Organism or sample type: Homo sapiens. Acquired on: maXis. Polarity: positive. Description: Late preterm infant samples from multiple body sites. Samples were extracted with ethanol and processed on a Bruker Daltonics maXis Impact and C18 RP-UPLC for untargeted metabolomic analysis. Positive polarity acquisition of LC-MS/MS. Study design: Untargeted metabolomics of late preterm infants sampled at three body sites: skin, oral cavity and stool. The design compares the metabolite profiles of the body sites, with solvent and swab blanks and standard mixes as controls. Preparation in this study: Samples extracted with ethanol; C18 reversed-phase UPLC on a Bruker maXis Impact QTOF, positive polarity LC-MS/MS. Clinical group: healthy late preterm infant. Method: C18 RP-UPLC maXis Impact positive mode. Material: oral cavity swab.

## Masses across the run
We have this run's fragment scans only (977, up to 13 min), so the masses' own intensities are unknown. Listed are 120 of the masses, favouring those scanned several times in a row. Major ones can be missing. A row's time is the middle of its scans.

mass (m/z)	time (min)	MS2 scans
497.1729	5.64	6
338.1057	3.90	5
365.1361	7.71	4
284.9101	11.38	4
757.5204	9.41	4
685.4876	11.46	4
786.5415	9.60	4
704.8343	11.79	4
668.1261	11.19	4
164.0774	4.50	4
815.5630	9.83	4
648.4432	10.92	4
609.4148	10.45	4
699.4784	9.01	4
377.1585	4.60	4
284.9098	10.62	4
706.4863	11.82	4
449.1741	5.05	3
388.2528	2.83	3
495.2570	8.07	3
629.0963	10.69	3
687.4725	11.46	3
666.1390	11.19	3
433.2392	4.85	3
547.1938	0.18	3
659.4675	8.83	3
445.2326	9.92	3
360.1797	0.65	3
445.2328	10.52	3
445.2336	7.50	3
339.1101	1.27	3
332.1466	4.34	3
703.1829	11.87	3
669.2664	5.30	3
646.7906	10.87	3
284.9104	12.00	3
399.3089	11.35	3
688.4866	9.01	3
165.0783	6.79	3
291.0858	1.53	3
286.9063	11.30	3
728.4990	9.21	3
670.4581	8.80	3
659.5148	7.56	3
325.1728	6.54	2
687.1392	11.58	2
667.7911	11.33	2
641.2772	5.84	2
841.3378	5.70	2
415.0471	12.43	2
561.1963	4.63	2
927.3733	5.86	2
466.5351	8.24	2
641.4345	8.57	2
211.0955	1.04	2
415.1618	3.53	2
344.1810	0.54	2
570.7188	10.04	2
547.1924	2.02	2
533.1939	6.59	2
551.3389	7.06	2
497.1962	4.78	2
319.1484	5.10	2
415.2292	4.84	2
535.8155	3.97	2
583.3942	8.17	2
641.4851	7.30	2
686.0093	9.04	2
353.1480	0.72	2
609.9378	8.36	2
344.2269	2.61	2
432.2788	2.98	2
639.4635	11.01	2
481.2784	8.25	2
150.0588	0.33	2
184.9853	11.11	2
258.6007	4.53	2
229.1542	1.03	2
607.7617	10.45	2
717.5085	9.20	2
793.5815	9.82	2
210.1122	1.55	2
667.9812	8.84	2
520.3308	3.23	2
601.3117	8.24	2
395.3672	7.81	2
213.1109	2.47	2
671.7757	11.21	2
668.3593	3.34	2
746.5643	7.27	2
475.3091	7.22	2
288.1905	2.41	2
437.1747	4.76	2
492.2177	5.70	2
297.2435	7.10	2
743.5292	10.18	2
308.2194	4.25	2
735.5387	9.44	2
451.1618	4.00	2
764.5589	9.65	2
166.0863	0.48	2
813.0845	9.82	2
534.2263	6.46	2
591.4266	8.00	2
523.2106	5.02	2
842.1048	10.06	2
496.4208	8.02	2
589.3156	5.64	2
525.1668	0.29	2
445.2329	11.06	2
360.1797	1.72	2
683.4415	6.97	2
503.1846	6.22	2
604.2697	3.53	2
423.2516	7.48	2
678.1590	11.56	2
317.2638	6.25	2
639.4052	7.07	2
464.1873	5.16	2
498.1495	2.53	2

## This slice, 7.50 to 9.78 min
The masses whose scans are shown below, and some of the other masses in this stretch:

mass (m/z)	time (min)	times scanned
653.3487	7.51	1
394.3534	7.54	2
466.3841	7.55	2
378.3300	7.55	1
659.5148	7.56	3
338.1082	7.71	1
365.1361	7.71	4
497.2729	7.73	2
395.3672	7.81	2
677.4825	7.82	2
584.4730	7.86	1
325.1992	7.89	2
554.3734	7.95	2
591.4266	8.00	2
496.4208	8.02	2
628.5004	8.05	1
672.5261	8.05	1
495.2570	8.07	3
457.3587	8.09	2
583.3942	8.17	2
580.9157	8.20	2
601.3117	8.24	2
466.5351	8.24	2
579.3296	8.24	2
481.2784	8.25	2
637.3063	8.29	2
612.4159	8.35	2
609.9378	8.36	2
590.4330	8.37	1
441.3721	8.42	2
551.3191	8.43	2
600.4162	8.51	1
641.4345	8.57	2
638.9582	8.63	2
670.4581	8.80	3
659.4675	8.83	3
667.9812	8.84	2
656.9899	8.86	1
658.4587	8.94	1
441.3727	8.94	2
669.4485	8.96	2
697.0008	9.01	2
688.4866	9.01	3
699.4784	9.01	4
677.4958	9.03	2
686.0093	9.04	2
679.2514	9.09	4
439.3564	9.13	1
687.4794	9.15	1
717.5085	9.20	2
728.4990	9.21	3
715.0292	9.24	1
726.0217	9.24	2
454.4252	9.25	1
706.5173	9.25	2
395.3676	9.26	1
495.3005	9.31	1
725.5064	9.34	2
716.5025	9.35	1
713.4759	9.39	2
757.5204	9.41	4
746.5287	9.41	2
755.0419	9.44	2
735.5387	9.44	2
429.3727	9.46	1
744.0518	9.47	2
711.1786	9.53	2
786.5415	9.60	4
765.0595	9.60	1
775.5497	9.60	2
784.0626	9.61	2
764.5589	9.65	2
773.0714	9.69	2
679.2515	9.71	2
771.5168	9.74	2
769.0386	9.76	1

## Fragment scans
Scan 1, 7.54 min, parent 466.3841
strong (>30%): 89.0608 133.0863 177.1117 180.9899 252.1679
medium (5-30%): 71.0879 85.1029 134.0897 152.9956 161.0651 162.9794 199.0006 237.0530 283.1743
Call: Low-mass fragments fit 133.0863 C6H13O3+. Often a marker: 133.0863 (polyethylene glycol unit); isomers are possible. No formula scored well. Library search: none.

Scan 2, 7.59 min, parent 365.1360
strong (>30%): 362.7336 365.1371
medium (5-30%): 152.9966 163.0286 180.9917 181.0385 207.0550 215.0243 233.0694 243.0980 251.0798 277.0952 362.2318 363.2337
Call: Ion formula probably C20H22NaO5+. This scan alone may not settle the call.

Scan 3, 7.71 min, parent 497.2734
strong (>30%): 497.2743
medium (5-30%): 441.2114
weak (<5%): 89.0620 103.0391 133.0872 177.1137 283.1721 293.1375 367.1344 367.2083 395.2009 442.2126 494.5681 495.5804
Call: Ion formula probably C24H42NaO9+. This scan alone may not settle the call.

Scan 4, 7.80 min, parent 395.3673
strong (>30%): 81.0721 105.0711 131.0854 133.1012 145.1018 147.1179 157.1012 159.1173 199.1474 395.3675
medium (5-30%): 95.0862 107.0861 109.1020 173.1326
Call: Ion formula probably C29H47+. Confidence 0.88. Likely class: Steroids and steroid derivatives.
Peaks: 95.0862: C7H11+; 107.0861: C8H11+; 109.1020: C8H13+; 131.0854: C10H11+; 133.1012: C10H13+; 145.1018: C11H13+; 157.1012: C12H13+; 159.1173: C12H15+; 173.1326: C13H17+; 199.1474: C15H19+ loss of C14H28; 395.3675: C29H47+ precursor
Ranked candidates: 0.19 Ikshusterol, CCC(CCC(C)C1CCC2C3C(O)C=C4CC(O)CCC4(C)C3CCC12C)C(C)C as [M+H-2H2O]+; 0.04 Stigmast-4-ene-3,6-diol, CCC(CCC(C)C1CCC2C3CC(O)C4=CC(O)CCC4(C)C3CCC12C)C(C)C as [M+H-2H2O]+; 0.04 CCC(CCC(C)C1CCC2C3C=CC4=CC=CCC4(C)C3CCC12C)C(C)C as [M+H]+; 0.73 something else

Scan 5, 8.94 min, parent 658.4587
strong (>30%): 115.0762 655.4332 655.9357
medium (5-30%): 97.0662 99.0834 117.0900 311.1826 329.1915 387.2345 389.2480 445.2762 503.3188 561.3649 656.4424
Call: Low-mass fragments fit 115.0762 C6H11O2+. No formula scored well. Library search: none.

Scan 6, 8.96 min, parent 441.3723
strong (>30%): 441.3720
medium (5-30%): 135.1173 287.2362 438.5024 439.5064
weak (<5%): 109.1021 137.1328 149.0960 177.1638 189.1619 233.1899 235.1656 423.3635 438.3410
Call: The ion is C30H49O2+. Confidence 0.98. Likely class: Prenol lipids. This scan alone may not settle the call.
Peaks: 109.1021: C8H13+; 135.1173: C10H15+; 137.1328: C10H17+; 149.0960: C10H13O+; 177.1638: C13H21+; 233.1899: C16H25O+; 287.2362: C20H31O+ loss of C10H18O; 423.3635: C30H47O+ loss of H2O; 441.3720: C30H49O2+ precursor

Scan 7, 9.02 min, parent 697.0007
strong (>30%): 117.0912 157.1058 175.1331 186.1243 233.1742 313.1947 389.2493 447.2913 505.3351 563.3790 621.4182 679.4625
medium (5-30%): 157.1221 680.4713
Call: Low-mass fragments fit 117.0912 C6H13O2+. No formula scored well. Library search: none.

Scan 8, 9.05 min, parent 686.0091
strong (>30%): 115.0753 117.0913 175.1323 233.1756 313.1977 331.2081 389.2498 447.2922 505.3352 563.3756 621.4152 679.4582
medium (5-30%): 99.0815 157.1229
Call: Low-mass fragments fit 157.1229 C9H17O2+, 117.0913 C6H13O2+. No formula scored well. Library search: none.

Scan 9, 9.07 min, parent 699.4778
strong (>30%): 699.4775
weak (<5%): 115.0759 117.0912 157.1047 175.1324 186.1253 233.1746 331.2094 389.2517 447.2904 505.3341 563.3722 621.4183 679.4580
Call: Tentatively the lipid PC 30:4 (C38H68NO8P, [M+H]+). What was isolated is the M+1 isotope of that ion. Confidence 0.56.

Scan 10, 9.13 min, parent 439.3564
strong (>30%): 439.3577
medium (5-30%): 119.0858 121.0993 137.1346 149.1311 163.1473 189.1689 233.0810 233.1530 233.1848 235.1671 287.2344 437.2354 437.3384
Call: Ion formula probably C30H47O2+.

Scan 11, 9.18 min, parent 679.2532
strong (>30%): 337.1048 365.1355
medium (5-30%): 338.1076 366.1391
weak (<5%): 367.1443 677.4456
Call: Candidate ion formulas, none certain: C28H43N2O17+ 0.10. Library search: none.

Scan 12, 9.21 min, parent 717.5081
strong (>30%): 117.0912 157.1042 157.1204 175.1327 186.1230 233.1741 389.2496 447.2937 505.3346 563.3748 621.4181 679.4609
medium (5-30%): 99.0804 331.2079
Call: Low-mass fragments fit 117.0912 C6H13O2+. No formula scored well. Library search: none.

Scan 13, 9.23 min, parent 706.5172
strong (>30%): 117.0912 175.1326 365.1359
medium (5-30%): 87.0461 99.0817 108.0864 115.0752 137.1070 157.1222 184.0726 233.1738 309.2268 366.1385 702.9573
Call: Low-mass fragments fit 137.1070 C8H13N2+, 117.0912 C6H13O2+. No formula scored well. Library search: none.

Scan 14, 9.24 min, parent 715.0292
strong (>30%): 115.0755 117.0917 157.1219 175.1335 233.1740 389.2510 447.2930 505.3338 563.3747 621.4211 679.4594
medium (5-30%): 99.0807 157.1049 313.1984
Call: Low-mass fragments fit 117.0917 C6H13O2+, 115.0755 C6H11O2+, 99.0807 C6H11O+. No formula scored well. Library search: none.

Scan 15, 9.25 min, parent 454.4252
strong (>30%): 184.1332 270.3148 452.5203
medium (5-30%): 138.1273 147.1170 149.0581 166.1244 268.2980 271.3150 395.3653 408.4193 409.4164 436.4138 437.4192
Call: The ion is C28H56NO3+.

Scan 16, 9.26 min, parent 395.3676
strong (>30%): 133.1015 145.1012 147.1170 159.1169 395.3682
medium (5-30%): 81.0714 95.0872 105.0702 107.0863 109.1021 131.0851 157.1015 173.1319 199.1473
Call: Ion formula probably C29H47+. Confidence 0.88. Likely class: Steroids and steroid derivatives.
Peaks: 105.0702: C8H9+; 107.0863: C8H11+; 109.1021: C8H13+; 131.0851: C10H11+; 133.1015: C10H13+; 145.1012: C11H13+; 147.1170: C11H15+; 157.1015: C12H13+; 159.1169: C12H15+; 173.1319: C13H17+; 199.1473: C15H19+ loss of C14H28; 395.3682: C29H47+ precursor
Ranked candidates: 0.19 Ikshusterol, CCC(CCC(C)C1CCC2C3C(O)C=C4CC(O)CCC4(C)C3CCC12C)C(C)C as [M+H-2H2O]+; 0.04 Stigmast-4-ene-3,6-diol, CCC(CCC(C)C1CCC2C3CC(O)C4=CC(O)CCC4(C)C3CCC12C)C(C)C as [M+H-2H2O]+; 0.04 CCC(CCC(C)C1CCC2C3C=CC4=CC=CCC4(C)C3CCC12C)C(C)C as [M+H]+; 0.73 something else

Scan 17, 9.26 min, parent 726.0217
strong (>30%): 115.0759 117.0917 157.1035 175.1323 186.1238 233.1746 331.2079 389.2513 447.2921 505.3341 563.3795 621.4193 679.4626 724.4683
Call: Low-mass fragments fit 117.0917 C6H13O2+, 115.0759 C6H11O2+. No formula scored well. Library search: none.

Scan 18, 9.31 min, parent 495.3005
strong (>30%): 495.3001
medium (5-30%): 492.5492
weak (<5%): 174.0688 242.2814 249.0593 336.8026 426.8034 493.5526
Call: The ion is C29H45NaO3P+. This ion alone may not settle the call.

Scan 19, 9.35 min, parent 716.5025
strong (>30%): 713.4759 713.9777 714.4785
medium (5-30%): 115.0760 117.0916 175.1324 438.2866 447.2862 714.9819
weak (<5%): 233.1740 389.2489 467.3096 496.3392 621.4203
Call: Low-mass fragments fit 117.0916 C6H13O2+, 115.0760 C6H11O2+. No formula scored well. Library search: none.

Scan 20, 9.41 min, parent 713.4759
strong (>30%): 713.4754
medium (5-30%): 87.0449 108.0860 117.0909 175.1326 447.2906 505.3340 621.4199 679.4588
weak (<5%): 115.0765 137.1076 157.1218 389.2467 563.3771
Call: Low-mass fragments fit 137.1076 C8H13N2+, 87.0449 C4H7O2+. No formula scored well. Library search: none.

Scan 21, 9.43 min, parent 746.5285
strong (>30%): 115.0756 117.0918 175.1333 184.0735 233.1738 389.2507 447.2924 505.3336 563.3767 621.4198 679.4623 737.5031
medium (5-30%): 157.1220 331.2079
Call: Low-mass fragments fit 117.0918 C6H13O2+, 115.0756 C6H11O2+. No formula scored well. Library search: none.

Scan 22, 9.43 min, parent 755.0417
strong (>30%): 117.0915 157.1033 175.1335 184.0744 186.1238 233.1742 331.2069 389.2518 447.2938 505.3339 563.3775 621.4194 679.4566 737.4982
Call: Low-mass fragments fit 117.0915 C6H13O2+. No formula scored well. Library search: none.

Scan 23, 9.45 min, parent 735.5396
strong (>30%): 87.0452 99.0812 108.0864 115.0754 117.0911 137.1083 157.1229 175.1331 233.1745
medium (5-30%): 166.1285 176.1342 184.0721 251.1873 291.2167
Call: Ion formula probably C42H76N2O6P+. This scan alone may not settle the call. Confidence 0.82.
Peaks: 99.0812: C6H11O+; 115.0754: C6H11O2+; 117.0911: C6H13O2+; 157.1229: C9H17O2+; 175.1331: C9H19O3+

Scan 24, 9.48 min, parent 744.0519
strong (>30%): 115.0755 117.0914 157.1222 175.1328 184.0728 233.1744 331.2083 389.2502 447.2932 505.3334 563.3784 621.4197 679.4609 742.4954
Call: Low-mass fragments fit 117.0914 C6H13O2+, 115.0755 C6H11O2+. No formula scored well. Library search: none.

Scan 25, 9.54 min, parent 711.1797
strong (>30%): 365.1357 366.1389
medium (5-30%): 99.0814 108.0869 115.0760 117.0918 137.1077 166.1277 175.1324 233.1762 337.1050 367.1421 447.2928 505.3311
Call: Low-mass fragments fit 137.1077 C8H13N2+, 117.0918 C6H13O2+, 115.0760 C6H11O2+. No formula scored well. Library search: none.

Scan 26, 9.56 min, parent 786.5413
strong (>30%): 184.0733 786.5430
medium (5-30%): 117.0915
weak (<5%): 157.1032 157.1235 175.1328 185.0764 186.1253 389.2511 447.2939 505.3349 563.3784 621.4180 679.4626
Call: Ion formula probably C44H78NNaO7P+. This ion alone may not settle the call. Confidence 0.74.
Peaks: 117.0915: C6H13O2+; 175.1328: C9H19O3+; 186.1253: C11H17NNa+; 786.5430: C44H78NNaO7P+ precursor

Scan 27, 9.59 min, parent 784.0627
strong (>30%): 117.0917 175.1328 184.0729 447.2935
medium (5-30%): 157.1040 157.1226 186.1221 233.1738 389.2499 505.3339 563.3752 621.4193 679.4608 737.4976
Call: Low-mass fragments fit 157.1226 C9H17O2+, 117.0917 C6H13O2+. No formula scored well. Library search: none.

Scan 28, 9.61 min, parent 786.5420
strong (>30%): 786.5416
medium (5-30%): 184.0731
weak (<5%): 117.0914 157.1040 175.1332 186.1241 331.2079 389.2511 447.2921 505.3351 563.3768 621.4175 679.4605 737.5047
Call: Ion formula probably C44H78NNaO7P+. This ion alone may not settle the call. Confidence 0.76.
Peaks: 117.0914: C6H13O2+; 175.1332: C9H19O3+; 447.2921: C26H42NO3P+•; 621.4175: C35H60NO6P+•; 679.4605: C38H66NO7P+•; 786.5416: C44H78NNaO7P+ precursor

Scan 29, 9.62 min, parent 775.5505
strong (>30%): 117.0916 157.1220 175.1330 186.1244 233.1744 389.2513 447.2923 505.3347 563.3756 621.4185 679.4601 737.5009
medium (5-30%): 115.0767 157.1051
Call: Low-mass fragments fit 117.0916 C6H13O2+. No formula scored well. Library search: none.

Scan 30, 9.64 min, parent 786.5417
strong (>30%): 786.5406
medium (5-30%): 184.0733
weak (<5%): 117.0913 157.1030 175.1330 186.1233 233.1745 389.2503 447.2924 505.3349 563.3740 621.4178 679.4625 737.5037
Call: Ion formula probably C44H78NNaO7P+. This ion alone may not settle the call.

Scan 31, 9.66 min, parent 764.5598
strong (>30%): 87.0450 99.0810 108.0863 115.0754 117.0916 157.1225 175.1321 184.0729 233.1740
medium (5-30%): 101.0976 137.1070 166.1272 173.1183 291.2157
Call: ether phosphatidylcholine; PC O-36:6; C44H78NO7P; [M+H]+. Only the total of carbons and double bonds is known.
Peaks: 87.0450: C4H7O2+; 99.0810: C6H11O+; 115.0754: C6H11O2+; 117.0916: C6H13O2+; 157.1225: C9H17O2+; 175.1321: C9H19O3+; 184.0729: C5H15NO4P+; 233.1740: C12H25O4+

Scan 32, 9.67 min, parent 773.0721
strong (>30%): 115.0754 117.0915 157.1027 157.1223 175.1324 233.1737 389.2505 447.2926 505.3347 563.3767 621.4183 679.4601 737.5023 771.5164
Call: Low-mass fragments fit 117.0915 C6H13O2+. No formula scored well. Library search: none.

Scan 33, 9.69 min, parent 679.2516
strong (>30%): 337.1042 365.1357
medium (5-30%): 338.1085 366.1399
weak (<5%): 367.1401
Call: Candidate ion formulas, none certain: C26H44N2NaO17+ 0.11. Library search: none.

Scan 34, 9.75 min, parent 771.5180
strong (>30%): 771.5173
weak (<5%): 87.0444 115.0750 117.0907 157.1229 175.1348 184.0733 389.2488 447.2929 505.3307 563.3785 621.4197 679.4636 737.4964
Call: Low-mass fragments fit 157.1229 C9H17O2+, 87.0444 C4H7O2+. No formula scored well. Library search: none.

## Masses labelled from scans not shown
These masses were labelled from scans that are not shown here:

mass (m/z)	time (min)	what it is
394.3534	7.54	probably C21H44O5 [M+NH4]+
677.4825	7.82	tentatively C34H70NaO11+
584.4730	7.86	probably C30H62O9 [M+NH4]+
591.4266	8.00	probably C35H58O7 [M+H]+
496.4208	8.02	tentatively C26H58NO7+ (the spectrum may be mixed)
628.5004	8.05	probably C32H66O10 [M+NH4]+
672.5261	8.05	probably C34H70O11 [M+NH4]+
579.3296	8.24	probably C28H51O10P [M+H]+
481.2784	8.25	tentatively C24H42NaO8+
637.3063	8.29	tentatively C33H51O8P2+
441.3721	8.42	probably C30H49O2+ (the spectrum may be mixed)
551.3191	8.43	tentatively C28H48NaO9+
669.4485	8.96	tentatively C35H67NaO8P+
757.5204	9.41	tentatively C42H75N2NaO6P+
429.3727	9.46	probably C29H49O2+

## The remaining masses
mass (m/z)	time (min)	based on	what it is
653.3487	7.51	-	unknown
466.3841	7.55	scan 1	unknown
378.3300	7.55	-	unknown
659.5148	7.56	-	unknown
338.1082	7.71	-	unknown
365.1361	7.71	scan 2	tentatively C20H22NaO5+
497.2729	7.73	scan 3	tentatively C24H42NaO9+
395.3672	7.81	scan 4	tentatively C29H47+
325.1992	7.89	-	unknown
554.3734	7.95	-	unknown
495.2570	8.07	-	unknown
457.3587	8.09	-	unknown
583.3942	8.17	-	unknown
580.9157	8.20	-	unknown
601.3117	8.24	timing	probably [M+Na]+ of the molecule that gives 579.3296 (C28H51O10P)
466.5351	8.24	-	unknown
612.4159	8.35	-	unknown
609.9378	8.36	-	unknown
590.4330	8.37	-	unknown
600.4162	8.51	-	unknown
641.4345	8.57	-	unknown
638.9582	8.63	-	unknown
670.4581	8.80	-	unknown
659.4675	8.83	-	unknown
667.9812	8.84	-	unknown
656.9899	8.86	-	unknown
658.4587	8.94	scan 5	unknown
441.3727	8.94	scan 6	probably C30H49O2+
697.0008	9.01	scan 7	unknown
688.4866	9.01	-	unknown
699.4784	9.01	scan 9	perhaps an isotope peak of C38H69NO8P+
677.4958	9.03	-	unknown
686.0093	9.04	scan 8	unknown
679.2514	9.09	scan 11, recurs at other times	unknown (perhaps background, or a peak's tail)
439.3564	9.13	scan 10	tentatively C30H47O2+
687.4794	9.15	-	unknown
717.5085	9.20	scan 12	unknown
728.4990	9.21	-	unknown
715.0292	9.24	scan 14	unknown
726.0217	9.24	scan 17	unknown
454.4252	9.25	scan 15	probably C28H56NO3+
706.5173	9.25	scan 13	unknown
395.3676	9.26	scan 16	tentatively C29H47+
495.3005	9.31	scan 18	probably C29H45NaO3P+
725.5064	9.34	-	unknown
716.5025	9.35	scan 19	unknown
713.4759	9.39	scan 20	unknown
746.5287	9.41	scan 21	unknown
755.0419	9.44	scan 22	unknown
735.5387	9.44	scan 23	tentatively C42H76N2O6P+
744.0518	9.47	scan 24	unknown
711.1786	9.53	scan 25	unknown
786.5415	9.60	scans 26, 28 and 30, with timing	probably [M+Na]+ of the molecule that gives 764.5589 (PC O-36:6)
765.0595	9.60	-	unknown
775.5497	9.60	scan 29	unknown
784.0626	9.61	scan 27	unknown
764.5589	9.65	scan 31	PC O-36:6, C44H78NO7P [M+H]+
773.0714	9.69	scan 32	unknown
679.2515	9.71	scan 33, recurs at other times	unknown (perhaps background, or a peak's tail)
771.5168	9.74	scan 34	unknown
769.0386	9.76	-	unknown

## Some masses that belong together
- At 8.24 min, 2 masses probably come from one molecule, C28H51O10P: 579.3296 [M+H]+ and 601.3117 [M+Na]+.
- At 9.65 min, 2 masses probably come from one molecule, PC O-36:6 (C44H78NO7P): 764.5589 [M+H]+ and 786.5415 [M+Na]+.